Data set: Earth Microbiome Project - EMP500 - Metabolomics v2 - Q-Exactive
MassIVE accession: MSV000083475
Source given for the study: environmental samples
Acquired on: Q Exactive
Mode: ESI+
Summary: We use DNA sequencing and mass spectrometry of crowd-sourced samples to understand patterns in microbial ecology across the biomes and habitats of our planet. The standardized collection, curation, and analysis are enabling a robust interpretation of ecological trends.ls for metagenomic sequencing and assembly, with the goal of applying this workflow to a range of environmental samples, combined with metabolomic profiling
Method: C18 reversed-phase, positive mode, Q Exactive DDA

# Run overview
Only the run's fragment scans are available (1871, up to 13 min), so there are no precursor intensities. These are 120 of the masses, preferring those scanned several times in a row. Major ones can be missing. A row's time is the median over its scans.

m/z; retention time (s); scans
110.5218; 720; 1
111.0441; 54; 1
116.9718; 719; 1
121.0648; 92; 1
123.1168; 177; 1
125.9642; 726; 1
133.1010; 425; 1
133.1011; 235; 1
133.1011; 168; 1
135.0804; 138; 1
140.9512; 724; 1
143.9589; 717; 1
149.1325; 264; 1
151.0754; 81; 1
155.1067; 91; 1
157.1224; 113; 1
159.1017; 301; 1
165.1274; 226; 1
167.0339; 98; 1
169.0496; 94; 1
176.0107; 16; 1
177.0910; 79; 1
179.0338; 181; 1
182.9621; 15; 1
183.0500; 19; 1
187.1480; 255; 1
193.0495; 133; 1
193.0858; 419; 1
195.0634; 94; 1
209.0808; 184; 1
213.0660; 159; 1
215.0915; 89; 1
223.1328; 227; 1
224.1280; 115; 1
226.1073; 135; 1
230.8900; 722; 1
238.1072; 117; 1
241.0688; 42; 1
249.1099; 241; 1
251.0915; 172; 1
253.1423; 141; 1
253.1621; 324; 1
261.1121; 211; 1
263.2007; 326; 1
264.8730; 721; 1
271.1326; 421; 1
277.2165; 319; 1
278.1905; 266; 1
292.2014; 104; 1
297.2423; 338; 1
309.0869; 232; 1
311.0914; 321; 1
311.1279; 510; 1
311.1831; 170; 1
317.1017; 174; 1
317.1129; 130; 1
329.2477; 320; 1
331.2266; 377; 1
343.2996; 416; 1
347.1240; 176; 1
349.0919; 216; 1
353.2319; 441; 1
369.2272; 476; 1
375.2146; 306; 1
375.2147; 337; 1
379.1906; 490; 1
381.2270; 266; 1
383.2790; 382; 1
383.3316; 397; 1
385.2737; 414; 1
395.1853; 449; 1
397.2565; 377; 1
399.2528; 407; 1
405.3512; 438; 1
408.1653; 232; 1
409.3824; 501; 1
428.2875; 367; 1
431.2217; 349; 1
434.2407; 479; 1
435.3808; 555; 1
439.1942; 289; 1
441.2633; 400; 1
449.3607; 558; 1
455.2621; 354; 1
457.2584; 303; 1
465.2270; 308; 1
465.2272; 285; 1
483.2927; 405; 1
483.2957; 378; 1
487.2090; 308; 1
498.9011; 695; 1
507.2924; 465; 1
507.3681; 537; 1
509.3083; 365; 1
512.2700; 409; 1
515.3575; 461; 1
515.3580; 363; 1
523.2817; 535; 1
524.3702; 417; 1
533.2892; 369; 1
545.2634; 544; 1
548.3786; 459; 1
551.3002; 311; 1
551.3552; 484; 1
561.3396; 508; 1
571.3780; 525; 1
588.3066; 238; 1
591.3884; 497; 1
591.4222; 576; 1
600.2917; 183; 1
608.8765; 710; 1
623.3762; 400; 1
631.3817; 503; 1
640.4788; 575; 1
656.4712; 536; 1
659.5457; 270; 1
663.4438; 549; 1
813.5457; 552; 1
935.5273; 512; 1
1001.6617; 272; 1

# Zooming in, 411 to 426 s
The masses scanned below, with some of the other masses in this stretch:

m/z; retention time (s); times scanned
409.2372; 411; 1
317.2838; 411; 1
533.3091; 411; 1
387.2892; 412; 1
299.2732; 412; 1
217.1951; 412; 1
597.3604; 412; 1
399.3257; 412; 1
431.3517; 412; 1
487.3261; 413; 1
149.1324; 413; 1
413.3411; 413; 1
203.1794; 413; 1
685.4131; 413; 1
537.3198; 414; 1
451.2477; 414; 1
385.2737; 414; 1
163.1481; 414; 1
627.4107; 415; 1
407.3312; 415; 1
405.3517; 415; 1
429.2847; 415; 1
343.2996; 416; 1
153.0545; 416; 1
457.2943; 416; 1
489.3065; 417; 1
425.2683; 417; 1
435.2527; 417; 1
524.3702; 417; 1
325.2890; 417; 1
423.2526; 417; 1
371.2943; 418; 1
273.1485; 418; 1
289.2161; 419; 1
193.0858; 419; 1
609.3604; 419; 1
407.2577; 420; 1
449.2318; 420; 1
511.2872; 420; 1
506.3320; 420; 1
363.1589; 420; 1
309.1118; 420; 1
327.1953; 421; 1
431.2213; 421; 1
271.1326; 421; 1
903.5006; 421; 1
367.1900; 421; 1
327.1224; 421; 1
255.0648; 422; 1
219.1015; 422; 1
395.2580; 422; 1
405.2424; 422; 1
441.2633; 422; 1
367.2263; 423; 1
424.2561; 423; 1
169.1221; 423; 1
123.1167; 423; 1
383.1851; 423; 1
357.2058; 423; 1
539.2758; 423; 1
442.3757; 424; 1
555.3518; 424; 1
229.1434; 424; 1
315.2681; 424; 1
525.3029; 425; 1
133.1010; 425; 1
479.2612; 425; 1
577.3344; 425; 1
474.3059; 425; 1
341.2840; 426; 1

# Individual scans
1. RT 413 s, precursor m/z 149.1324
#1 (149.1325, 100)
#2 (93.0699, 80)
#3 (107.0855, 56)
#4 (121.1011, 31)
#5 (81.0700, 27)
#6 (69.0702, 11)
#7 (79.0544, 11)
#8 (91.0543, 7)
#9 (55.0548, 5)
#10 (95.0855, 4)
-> Composition C11H17+; not identified further.
Peaks:
- 149.1325: precursor
- 107.0855: C8H11+ (loss of C3H6)
- 95.0855: C7H11+ (loss of C4H6)
- 93.0699: C7H9+ (loss of C4H8)
- 91.0543: C7H7+ (loss of C4H10)
- 81.0700: C6H9+ (loss of C5H8)
- 79.0544: C6H7+ (loss of C5H10)
- 69.0702: C5H9+ (loss of C6H8)
- 55.0548: C4H7+ (loss of C7H10)

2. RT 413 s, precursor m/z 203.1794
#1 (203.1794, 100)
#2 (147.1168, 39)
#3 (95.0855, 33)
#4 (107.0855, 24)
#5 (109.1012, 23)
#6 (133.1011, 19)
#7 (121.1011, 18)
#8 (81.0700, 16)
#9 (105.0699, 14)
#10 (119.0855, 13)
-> Composition C15H23+; not identified further.
Peaks:
- 203.1794: precursor
- 147.1168: C11H15+ (loss of C4H8)
- 133.1011: C10H13+ (loss of C5H10)
- 119.0855: C9H11+ (loss of C6H12)
- 109.1012: C8H13+ (loss of C7H10)
- 107.0855: C8H11+ (loss of C7H12)
- 105.0699: C8H9+ (loss of C7H14)
- 95.0855: C7H11+
- 81.0700: C6H9+

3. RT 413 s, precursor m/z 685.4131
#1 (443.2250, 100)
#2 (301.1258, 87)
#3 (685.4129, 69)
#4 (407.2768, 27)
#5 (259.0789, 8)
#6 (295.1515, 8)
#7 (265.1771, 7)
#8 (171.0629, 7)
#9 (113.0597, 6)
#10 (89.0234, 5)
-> Fragments with one fitting formula: 113.0597 C6H9O2+. Ranked ion formulas (unconfirmed): C34H62NaO12+ 0.12. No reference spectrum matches.

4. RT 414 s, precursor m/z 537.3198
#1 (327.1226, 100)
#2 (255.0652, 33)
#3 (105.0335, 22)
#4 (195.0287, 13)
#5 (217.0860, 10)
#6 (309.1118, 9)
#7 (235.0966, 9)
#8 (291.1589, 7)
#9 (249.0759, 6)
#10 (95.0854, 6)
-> Best ion formula, uncertain: C25H49N2O8S+. This spectrum alone may not be enough to confirm it.
Chance of each structure for C25H48N2O8S [M+H]+:
- C[N+](C)(C)CC(CC(=O)[O-])OC(=O)CCCCCCCCCCCCCCC(=O)NCCS(=O)(=O)O (in silico), p=0.12
- something else, p=0.88
Peaks:
- 327.1226: C11H23N2O7S+
- 309.1118: C11H21N2O6S+
- 291.1589: C17H23O4+
- 249.0759: C13H13O5+
- 235.0966: C13H15O4+
- 217.0860: C13H13O3+
- 195.0287: C9H7O5+
- 105.0335: C7H5O+
- 95.0854: C7H11+

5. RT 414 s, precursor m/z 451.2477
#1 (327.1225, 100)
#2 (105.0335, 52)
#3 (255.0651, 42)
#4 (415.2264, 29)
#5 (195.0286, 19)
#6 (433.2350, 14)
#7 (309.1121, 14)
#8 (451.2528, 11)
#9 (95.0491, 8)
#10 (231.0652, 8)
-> Best ion formula, uncertain: C28H35O5+.
Peaks:
- 451.2528: precursor
- 415.2264: C28H31O3+ (loss of 2 H2O)
- 327.1225: C19H19O5+
- 309.1121: C19H17O4+
- 255.0651: C15H11O4+
- 231.0652: C13H11O4+
- 195.0286: C9H7O5+
- 105.0335: C7H5O+
- 95.0491: C6H7O+

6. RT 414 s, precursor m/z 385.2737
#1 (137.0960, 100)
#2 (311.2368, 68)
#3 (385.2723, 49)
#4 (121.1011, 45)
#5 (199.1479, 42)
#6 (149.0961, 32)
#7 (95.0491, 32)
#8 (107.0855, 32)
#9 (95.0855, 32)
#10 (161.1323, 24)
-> Composition C25H37O3+; not identified further.
Peaks:
- 385.2723: precursor
- 311.2368: C22H31O+ (loss of C3H6O2)
- 199.1479: C15H19+
- 161.1323: C12H17+
- 149.0961: C10H13O+
- 137.0960: C9H13O+
- 107.0855: C8H11+
- 95.0855: C7H11+
- 95.0491: C6H7O+

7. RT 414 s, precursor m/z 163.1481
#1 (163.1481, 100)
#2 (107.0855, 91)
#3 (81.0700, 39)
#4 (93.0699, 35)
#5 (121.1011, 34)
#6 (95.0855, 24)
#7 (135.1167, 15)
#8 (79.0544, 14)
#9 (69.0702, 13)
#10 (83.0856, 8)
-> Composition C12H19+; not identified further.
Peaks:
- 163.1481: precursor
- 135.1167: C10H15+ (loss of C2H4)
- 107.0855: C8H11+ (loss of C4H8)
- 95.0855: C7H11+ (loss of C5H8)
- 93.0699: C7H9+ (loss of C5H10)
- 83.0856: C6H11+ (loss of C6H8)
- 81.0700: C6H9+ (loss of C6H10)
- 79.0544: C6H7+ (loss of C6H12)
- 69.0702: C5H9+ (loss of C7H10)

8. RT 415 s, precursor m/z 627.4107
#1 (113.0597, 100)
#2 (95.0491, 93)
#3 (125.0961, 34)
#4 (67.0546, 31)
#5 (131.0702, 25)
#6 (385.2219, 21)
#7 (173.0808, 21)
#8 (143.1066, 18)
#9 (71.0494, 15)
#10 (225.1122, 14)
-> Best ion formula, uncertain: C34H59O10+.
Peaks:
- 385.2219: C20H33O7+
- 225.1122: C12H17O4+
- 173.0808: C8H13O4+
- 143.1066: C8H15O2+
- 131.0702: C6H11O3+
- 125.0961: C8H13O+
- 113.0597: C6H9O2+
- 95.0491: C6H7O+
- 71.0494: C4H7O+
- 67.0546: C5H7+

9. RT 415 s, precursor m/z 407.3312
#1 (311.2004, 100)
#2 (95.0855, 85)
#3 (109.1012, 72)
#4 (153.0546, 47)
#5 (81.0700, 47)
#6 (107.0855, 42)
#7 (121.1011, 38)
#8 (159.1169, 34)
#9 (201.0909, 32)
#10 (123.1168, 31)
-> Composition C29H43O+; not identified further.
Peaks:
- 159.1169: C12H15+
- 123.1168: C9H15+
- 109.1012: C8H13+
- 107.0855: C8H11+
- 95.0855: C7H11+
- 81.0700: C6H9+

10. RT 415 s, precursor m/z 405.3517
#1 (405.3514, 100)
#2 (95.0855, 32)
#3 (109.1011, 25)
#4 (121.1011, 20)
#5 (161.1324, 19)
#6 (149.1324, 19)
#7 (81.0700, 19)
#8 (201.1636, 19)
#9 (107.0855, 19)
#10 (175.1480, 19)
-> Composition C30H45+; not identified further.
Peaks:
- 405.3514: precursor
- 201.1636: C15H21+
- 175.1480: C13H19+
- 161.1324: C12H17+
- 149.1324: C11H17+
- 109.1011: C8H13+
- 107.0855: C8H11+
- 95.0855: C7H11+
- 81.0700: C6H9+

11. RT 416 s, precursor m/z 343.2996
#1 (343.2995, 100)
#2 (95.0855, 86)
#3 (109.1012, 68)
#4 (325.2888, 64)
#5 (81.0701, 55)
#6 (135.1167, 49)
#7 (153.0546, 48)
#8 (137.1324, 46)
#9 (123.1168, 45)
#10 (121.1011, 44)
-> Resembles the [M+H-H2O]+ spectrum of 24(S)-hydroxycholesterol (CC(C)C(O)CCC(C)C1CCC2C3CC=C4CC(O)CCC4(C)C3CCC12C, m/z 385.3465); the precursor differs by -C3H6. That gives C24H39O+. The link is tentative.
Peaks:
- 343.2995: precursor
- 325.2888: C24H37+ (loss of H2O)
- 137.1324: C10H17+
- 135.1167: C10H15+
- 123.1168: C9H15+
- 109.1012: C8H13+
- 95.0855: C7H11+
- 81.0701: C6H9+

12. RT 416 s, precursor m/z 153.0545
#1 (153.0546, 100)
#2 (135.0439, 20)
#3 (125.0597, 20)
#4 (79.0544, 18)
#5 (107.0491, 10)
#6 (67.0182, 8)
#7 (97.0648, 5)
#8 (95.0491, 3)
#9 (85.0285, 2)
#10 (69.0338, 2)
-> Composition C8H9O3+; not identified further.
Peaks:
- 153.0546: precursor
- 135.0439: C8H7O2+ (loss of H2O)
- 125.0597: C7H9O2+ (loss of CO)
- 107.0491: C7H7O+ (loss of CH2O2)
- 97.0648: C6H9O+ (loss of C2O2)
- 95.0491: C6H7O+ (loss of C2H2O2)
- 85.0285: C4H5O2+ (loss of C4H4O)
- 79.0544: C6H7+ (loss of C2H2O3)
- 69.0338: C4H5O+ (loss of C4H4O2)
- 67.0182: C4H3O+ (loss of C4H6O2)

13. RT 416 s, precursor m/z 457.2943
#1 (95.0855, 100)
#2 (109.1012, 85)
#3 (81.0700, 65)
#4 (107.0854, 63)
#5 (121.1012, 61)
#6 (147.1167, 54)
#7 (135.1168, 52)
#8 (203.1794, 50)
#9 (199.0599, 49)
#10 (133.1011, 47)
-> Composition C28H41O5+; not identified further. A better scan would help confirm this.
Peaks:
- 203.1794: C15H23+
- 199.0599: C9H11O5+
- 147.1167: C11H15+
- 135.1168: C10H15+
- 133.1011: C10H13+
- 109.1012: C8H13+
- 107.0854: C8H11+
- 95.0855: C7H11+
- 81.0700: C6H9+

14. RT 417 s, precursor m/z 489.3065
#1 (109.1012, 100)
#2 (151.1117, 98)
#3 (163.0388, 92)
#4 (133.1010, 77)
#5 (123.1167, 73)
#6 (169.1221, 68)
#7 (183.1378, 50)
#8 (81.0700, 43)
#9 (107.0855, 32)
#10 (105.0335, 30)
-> Fragments with one fitting formula: 169.1221 C10H17O2+, 151.1117 C10H15O+, 133.1010 C10H13+, 123.1167 C9H15+, 109.1012 C8H13+, 107.0855 C8H11+, 81.0700 C6H9+. Formula: undetermined. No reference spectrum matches.

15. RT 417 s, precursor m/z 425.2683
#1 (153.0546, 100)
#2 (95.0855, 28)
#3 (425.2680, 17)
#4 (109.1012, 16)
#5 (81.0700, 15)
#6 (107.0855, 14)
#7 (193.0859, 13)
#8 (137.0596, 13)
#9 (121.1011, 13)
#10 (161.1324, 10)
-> Composition C27H37O4+; not identified further. Likely class: Prenol lipids.
Peaks:
- 425.2680: precursor
- 193.0859: C11H13O3+
- 161.1324: C12H17+
- 153.0546: C8H9O3+
- 137.0596: C8H9O2+
- 109.1012: C8H13+
- 107.0855: C8H11+
- 95.0855: C7H11+
- 81.0700: C6H9+

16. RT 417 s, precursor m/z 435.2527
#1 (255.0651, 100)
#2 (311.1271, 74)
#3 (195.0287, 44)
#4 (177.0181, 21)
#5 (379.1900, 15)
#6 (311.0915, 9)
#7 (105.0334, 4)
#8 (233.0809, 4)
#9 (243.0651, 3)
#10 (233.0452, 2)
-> Ion C28H35O4+, likely [M+H]+ of C28H34O4; structure open.
Peaks:
- 379.1900: C24H27O4+ (loss of C4H8)
- 311.1271: C19H19O4+
- 255.0651: C15H11O4+
- 233.0809: C13H13O4+
- 177.0181: C9H5O4+
- 105.0334: C7H5O+

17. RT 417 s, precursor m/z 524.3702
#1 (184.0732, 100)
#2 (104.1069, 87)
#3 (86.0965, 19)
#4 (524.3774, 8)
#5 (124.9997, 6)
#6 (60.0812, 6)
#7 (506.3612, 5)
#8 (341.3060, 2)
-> [M+H]+ of LPC 18:0, C26H54NO7P (rule-based lipid annotation).
Peaks:
- 506.3612: C26H53NO6P+ (loss of H2O)
- 184.0732: C5H15NO4P+
- 124.9997: C2H6O4P+
- 104.1069: C5H14NO+
- 86.0965: C5H12N+
- 60.0812: C3H10N+

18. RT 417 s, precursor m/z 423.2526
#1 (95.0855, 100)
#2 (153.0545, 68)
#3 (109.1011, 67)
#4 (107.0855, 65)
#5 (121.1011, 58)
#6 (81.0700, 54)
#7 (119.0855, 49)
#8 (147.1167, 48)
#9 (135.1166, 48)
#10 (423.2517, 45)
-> Best ion formula, uncertain: C27H35O4+.
Peaks:
- 423.2517: precursor
- 153.0545: C8H9O3+
- 147.1167: C11H15+
- 135.1166: C10H15+
- 119.0855: C9H11+
- 109.1011: C8H13+
- 107.0855: C8H11+
- 95.0855: C7H11+
- 81.0700: C6H9+

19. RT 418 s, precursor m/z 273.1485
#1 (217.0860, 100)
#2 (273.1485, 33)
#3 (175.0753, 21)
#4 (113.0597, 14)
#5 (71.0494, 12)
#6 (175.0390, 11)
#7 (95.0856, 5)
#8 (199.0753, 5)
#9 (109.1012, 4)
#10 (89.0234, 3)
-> Composition C17H21O3+; not identified further.
Peaks:
- 273.1485: precursor
- 217.0860: C13H13O3+ (loss of C4H8)
- 199.0753: C13H11O2+ (loss of C4H10O)
- 175.0753: C11H11O2+ (loss of C6H10O)
- 175.0390: C10H7O3+ (loss of C7H14)
- 113.0597: C6H9O2+
- 95.0856: C7H11+
- 71.0494: C4H7O+

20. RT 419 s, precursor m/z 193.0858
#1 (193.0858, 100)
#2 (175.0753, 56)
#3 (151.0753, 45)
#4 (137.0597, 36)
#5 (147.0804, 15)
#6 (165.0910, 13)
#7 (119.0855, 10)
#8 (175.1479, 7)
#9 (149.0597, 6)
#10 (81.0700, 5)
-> Composition C11H13O3+; not identified further.
Peaks:
- 193.0858: precursor
- 175.0753: C11H11O2+ (loss of H2O)
- 165.0910: C10H13O2+ (loss of CO)
- 151.0753: C9H11O2+ (loss of C2H2O)
- 149.0597: C9H9O2+ (loss of C2H4O)
- 147.0804: C10H11O+ (loss of CH2O2)
- 137.0597: C8H9O2+ (loss of C3H4O)
- 119.0855: C9H11+ (loss of C2H2O3)
- 81.0700: C6H9+

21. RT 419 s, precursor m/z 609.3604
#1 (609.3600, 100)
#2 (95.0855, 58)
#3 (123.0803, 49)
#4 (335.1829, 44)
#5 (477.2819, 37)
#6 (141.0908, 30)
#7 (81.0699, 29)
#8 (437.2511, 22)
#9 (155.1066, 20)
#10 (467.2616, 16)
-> [M+Na]+ of C31H54O10; a weak lead is CCCCCCCCCc1ccc(OCCOCCOCCOCCOCCOCCOCCOCC(=O)O)cc1 or something close to it. Another ion of the same compound would help confirm this.
Peaks:
- 609.3600: precursor
- 477.2819: C25H42NaO7+
- 467.2616: C23H40NaO8+
- 437.2511: C22H38NaO7+
- 335.1829: C17H28NaO5+
- 155.1066: C9H15O2+
- 141.0908: C8H13O2+
- 123.0803: C8H11O+
- 95.0855: C7H11+
- 81.0699: C6H9+

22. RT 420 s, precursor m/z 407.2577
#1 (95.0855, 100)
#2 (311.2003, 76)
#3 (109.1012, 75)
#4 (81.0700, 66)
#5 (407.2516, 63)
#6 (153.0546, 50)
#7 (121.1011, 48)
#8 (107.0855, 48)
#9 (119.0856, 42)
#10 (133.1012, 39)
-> Ranked ion formulas (unconfirmed): C27H35O3+ 0.88. Under C27H35O3+: assigned product ions: 311.2003 C21H27O2+, 153.0546 C8H9O3+, 133.1012 C10H13+, 119.0856 C9H11+, 109.1012 C8H13+, 107.0855 C8H11+, 95.0855 C7H11+, 81.0700 C6H9+. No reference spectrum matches.

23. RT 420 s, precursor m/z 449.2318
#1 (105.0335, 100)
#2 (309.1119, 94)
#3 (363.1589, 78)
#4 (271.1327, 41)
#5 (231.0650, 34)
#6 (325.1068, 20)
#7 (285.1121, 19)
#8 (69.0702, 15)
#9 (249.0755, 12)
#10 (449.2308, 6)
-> Ion C28H33O5+, likely [M+H]+ of C28H32O5; structure open. Likely class: Benzene and substituted derivatives.
Peaks:
- 449.2308: precursor
- 363.1589: C23H23O4+ (loss of C5H10O)
- 325.1068: C19H17O5+
- 309.1119: C19H17O4+
- 285.1121: C17H17O4+
- 271.1327: C17H19O3+
- 249.0755: C13H13O5+
- 231.0650: C13H11O4+
- 105.0335: C7H5O+
- 69.0702: C5H9+

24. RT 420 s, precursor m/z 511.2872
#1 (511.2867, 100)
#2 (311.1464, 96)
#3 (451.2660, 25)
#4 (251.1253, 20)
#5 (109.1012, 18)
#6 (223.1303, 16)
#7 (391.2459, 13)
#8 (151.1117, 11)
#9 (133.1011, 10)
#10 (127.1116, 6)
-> Losses from the precursor: C2H4O2 to 451.2660. Fragments with one fitting formula: 151.1117 C10H15O+, 133.1011 C10H13+, 127.1116 C8H15O+, 109.1012 C8H13+. Ranked ion formulas (unconfirmed): C25H44NaO9+ 0.25. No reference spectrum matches.

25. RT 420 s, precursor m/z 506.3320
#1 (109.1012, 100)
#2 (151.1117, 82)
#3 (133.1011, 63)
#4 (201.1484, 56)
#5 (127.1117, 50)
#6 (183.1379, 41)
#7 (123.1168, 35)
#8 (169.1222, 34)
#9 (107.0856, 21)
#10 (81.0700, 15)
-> Best ion formula, uncertain: C25H48NO9+.
Peaks:
- 201.1484: C11H21O3+
- 183.1379: C11H19O2+
- 169.1222: C10H17O2+
- 151.1117: C10H15O+
- 133.1011: C10H13+
- 127.1117: C8H15O+
- 123.1168: C9H15+
- 109.1012: C8H13+
- 107.0856: C8H11+
- 81.0700: C6H9+

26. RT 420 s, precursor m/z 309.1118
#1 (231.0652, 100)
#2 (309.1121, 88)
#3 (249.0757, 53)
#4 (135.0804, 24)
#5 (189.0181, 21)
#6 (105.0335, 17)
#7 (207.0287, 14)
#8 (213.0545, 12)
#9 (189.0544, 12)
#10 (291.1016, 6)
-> Ion C19H17O4+, likely [M+H]+ of C19H16O4; structure open.
Peaks:
- 309.1121: precursor
- 291.1016: C19H15O3+ (loss of H2O)
- 231.0652: C13H11O4+ (loss of C6H6)
- 213.0545: C13H9O3+ (loss of C6H8O)
- 189.0544: C11H9O3+
- 135.0804: C9H11O+
- 105.0335: C7H5O+

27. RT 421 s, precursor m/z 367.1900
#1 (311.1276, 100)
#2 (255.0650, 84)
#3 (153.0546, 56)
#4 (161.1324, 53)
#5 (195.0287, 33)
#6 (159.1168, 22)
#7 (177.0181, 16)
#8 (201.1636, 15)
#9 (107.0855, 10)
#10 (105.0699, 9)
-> Best ion formula, uncertain: C23H27O4+.
Chance of each structure for C23H26O4 [M+H]+:
- Clusiaphenone B, CC(C)=CCc1c(O)c(CC=C(C)C)c(O)c(C(=O)c2ccccc2)c1O, p=0.13
- something else, p=0.87
Peaks:
- 311.1276: C19H19O4+ (loss of C4H8)
- 255.0650: C15H11O4+
- 201.1636: C15H21+
- 177.0181: C9H5O4+
- 161.1324: C12H17+
- 159.1168: C12H15+
- 153.0546: C8H9O3+
- 107.0855: C8H11+
- 105.0699: C8H9+

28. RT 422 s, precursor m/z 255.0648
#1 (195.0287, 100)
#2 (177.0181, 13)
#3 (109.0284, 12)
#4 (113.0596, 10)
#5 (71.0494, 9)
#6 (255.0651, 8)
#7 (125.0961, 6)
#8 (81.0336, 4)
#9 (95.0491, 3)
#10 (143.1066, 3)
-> Losses from the precursor: C6H6 to 177.0181. Fragments with one fitting formula: 113.0596 C6H9O2+, 109.0284 C6H5O2+, 71.0494 C4H7O+. Formula: undetermined. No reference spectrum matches.

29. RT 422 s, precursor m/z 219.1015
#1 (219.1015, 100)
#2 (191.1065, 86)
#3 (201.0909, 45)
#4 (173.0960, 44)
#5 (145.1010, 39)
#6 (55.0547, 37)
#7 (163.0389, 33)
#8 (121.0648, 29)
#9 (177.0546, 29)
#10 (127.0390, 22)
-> Composition C13H15O3+; not identified further.
Peaks:
- 219.1015: precursor
- 201.0909: C13H13O2+ (loss of H2O)
- 191.1065: C12H15O2+ (loss of CO)
- 177.0546: C10H9O3+ (loss of C3H6)
- 173.0960: C12H13O+ (loss of CH2O2)
- 163.0389: C9H7O3+ (loss of C4H8)
- 145.1010: C11H13+ (loss of C2H2O3)
- 127.0390: C6H7O3+ (loss of C7H8)
- 121.0648: C8H9O+ (loss of C5H6O2)
- 55.0547: C4H7+

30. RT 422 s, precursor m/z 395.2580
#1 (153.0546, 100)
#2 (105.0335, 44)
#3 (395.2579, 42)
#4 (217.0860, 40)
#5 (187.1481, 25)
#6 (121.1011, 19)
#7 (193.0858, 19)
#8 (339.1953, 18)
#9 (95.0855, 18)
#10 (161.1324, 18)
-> Composition C26H35O3+; not identified further.
Peaks:
- 395.2579: precursor
- 339.1953: C22H27O3+ (loss of C4H8)
- 217.0860: C13H13O3+
- 193.0858: C11H13O3+
- 187.1481: C14H19+
- 161.1324: C12H17+
- 153.0546: C8H9O3+
- 105.0335: C7H5O+
- 95.0855: C7H11+

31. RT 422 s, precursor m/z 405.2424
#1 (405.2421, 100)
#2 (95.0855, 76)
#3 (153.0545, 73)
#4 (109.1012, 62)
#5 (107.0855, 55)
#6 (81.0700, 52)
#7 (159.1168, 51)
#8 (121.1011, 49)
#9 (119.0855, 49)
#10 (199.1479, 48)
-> Best ion formula, uncertain: C27H33O3+.
Peaks:
- 405.2421: precursor
- 199.1479: C15H19+
- 159.1168: C12H15+
- 153.0545: C8H9O3+
- 119.0855: C9H11+
- 109.1012: C8H13+
- 107.0855: C8H11+
- 95.0855: C7H11+
- 81.0700: C6H9+

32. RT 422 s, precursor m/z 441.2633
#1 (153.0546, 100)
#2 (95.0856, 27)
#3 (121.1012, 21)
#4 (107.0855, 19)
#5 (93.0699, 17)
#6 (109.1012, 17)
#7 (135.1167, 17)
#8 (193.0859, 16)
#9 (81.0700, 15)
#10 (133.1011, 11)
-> Composition C27H37O5+; not identified further.
Peaks:
- 193.0859: C11H13O3+
- 153.0546: C8H9O3+
- 135.1167: C10H15+
- 133.1011: C10H13+
- 109.1012: C8H13+
- 107.0855: C8H11+
- 95.0856: C7H11+
- 93.0699: C7H9+
- 81.0700: C6H9+

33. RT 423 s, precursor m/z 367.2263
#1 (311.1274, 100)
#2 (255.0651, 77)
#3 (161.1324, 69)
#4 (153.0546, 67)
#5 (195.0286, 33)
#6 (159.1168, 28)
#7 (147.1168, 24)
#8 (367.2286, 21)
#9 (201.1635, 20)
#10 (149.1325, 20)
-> Composition C24H31O3+; not identified further. A better scan would help confirm this.
Peaks:
- 367.2286: precursor
- 201.1635: C15H21+
- 161.1324: C12H17+
- 159.1168: C12H15+
- 153.0546: C8H9O3+
- 149.1325: C11H17+
- 147.1168: C11H15+

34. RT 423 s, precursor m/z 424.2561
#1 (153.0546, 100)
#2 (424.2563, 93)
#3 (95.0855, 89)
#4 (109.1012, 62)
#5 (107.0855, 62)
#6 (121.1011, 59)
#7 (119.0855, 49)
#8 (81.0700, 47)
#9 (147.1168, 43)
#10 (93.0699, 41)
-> Fragments with one fitting formula: 153.0546 C8H9O3+, 147.1168 C11H15+, 119.0855 C9H11+, 109.1012 C8H13+, 107.0855 C8H11+, 95.0855 C7H11+, 93.0699 C7H9+, 81.0700 C6H9+. Formula: undetermined. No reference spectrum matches.

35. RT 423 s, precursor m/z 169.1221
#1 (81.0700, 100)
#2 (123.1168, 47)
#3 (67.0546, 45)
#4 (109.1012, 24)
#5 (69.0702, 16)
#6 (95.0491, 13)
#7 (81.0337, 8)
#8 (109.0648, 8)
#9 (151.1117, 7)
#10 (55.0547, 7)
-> Composition C10H17O2+; not identified further.
Peaks:
- 151.1117: C10H15O+ (loss of H2O)
- 123.1168: C9H15+ (loss of CH2O2)
- 109.1012: C8H13+ (loss of C2H4O2)
- 109.0648: C7H9O+ (loss of C3H8O)
- 95.0491: C6H7O+ (loss of C4H10O)
- 81.0700: C6H9+ (loss of C4H8O2)
- 81.0337: C5H5O+ (loss of C5H12O)
- 69.0702: C5H9+
- 67.0546: C5H7+
- 55.0547: C4H7+

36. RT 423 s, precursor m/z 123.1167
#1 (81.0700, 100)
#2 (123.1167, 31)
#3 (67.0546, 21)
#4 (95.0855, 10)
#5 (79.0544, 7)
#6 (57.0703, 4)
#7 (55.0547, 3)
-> Composition C9H15+; not identified further.
Peaks:
- 123.1167: precursor
- 95.0855: C7H11+ (loss of C2H4)
- 81.0700: C6H9+ (loss of C3H6)
- 79.0544: C6H7+ (loss of C3H8)
- 67.0546: C5H7+ (loss of C4H8)

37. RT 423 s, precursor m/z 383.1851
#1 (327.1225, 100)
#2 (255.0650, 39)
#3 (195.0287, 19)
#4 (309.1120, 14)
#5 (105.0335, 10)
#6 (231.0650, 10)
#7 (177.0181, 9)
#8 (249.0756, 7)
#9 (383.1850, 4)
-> Composition C23H27O5+; not identified further.
Peaks:
- 383.1850: precursor
- 327.1225: C19H19O5+ (loss of C4H8)
- 309.1120: C19H17O4+ (loss of C4H10O)
- 255.0650: C15H11O4+
- 249.0756: C13H13O5+
- 231.0650: C13H11O4+
- 195.0287: C9H7O5+
- 177.0181: C9H5O4+
- 105.0335: C7H5O+

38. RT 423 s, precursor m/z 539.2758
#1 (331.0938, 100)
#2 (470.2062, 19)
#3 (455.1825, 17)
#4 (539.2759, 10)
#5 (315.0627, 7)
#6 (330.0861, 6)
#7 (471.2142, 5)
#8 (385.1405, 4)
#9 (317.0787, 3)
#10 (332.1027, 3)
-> Best ion formula, uncertain: C33H40NaO5+. Another ion of the same compound would help confirm this.
Peaks:
- 539.2759: precursor
- 471.2142: C28H32NaO5+ (loss of C5H8)
- 470.2062: C28H31NaO5+•
- 455.1825: C27H28NaO5+ (loss of C6H12)
- 331.0938: C19H16NaO4+
- 315.0627: C18H12NaO4+

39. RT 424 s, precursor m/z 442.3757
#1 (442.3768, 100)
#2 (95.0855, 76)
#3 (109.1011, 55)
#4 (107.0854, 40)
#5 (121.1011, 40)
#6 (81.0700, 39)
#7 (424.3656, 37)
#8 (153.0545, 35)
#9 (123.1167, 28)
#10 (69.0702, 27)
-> Composition C30H49O2+; not identified further. Likely class: Prenol lipids. What was isolated is the M+1 isotope of that ion.

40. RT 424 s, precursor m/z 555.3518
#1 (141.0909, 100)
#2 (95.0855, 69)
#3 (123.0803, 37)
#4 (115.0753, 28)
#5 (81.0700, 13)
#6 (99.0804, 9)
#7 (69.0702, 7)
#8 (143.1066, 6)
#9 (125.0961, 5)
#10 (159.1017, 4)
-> Composition C30H51O9+; not identified further. Another ion of the same compound would help confirm this.
Peaks:
- 159.1017: C8H15O3+
- 143.1066: C8H15O2+
- 141.0909: C8H13O2+
- 125.0961: C8H13O+
- 123.0803: C8H11O+
- 115.0753: C6H11O2+
- 99.0804: C6H11O+
- 95.0855: C7H11+
- 81.0700: C6H9+
- 69.0702: C5H9+

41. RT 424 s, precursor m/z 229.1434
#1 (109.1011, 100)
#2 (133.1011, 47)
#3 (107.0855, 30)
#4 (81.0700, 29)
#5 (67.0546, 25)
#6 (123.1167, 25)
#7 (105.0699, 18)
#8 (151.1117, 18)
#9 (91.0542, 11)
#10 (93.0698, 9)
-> Ion C12H21O4+, likely [M+H]+ of C12H20O4; structure open.
Peaks:
- 151.1117: C10H15O+ (loss of C2H6O3)
- 133.1011: C10H13+
- 123.1167: C9H15+
- 109.1011: C8H13+
- 107.0855: C8H11+
- 105.0699: C8H9+
- 93.0698: C7H9+
- 91.0542: C7H7+
- 81.0700: C6H9+
- 67.0546: C5H7+

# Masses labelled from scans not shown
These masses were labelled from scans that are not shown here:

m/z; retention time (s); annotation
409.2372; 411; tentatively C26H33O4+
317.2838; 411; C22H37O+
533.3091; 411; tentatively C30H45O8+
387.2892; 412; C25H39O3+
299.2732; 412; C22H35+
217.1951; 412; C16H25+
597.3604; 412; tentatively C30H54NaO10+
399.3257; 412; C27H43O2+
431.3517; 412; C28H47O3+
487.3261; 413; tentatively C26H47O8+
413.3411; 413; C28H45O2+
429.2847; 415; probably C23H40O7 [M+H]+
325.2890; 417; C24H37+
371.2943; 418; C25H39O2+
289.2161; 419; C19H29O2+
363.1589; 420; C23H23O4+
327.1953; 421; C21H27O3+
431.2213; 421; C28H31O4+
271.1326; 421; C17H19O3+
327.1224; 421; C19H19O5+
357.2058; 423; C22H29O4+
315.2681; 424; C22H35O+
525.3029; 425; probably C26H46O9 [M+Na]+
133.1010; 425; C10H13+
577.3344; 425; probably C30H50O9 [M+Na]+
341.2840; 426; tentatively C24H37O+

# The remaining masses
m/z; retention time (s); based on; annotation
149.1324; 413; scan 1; C11H17+
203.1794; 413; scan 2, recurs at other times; C15H23+ (perhaps background, or a peak's tail)
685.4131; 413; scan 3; unassigned
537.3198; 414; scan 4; tentatively C25H49N2O8S+
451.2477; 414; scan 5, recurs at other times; tentatively C28H35O5+ (perhaps background, or a peak's tail)
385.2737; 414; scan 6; C25H37O3+
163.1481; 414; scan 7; C12H19+
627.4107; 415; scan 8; tentatively C34H59O10+
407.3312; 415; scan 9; C29H43O+
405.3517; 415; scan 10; C30H45+
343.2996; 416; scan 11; C24H39O+
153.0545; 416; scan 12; C8H9O3+
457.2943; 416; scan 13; probably C28H41O5+
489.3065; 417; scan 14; unassigned
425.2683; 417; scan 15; C27H37O4+
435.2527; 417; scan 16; probably C28H34O4 [M+H]+
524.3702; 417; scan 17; LPC 18:0, C26H54NO7P [M+H]+
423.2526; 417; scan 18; tentatively C27H35O4+
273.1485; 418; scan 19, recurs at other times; C17H21O3+ (perhaps background, or a peak's tail)
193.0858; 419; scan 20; C11H13O3+
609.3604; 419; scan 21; tentatively CCCCCCCCCc1ccc(OCCOCCOCCOCCOCCOCCOCCOCC(=O)O)cc1 or an isomer, C31H54O10 [M+Na]+, usually a lab contaminant
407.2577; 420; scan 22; unassigned
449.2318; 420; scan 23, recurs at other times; probably C28H32O5 [M+H]+ (perhaps background, or a peak's tail)
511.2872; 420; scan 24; unassigned
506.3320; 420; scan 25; tentatively C25H48NO9+
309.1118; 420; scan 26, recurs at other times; probably C19H16O4 [M+H]+ (perhaps background, or a peak's tail)
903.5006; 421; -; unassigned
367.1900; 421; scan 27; tentatively C23H27O4+
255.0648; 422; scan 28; unassigned
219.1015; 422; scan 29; C13H15O3+
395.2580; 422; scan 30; C26H35O3+
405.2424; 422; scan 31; tentatively C27H33O3+
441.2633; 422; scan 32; C27H37O5+
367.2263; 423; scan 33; probably C24H31O3+
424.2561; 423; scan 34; unassigned
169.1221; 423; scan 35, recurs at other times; C10H17O2+ (perhaps background, or a peak's tail)
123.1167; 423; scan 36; C9H15+
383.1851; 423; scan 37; C23H27O5+
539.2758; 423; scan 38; tentatively C33H40NaO5+
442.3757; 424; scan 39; perhaps an isotope peak of C30H49O2+
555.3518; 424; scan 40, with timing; probably [M+H]+ of the molecule that gives 577.3344 (C30H50O9)
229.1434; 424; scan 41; probably C12H20O4 [M+H]+
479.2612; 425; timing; probably [2M+Na]+ of the molecule that gives 229.1434 (C12H20O4)
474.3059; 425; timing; probably [2M+NH4]+ of the molecule that gives 229.1434 (C12H20O4)

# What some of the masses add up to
- At 424 s, 3 masses probably come from one molecule, C12H20O4: 229.1434 [M+H]+, 479.2612 [2M+Na]+ and 474.3059 [2M+NH4]+.
- At 425 s, 2 masses probably come from one molecule, C30H50O9: 577.3344 [M+Na]+ and 555.3518 [M+H]+.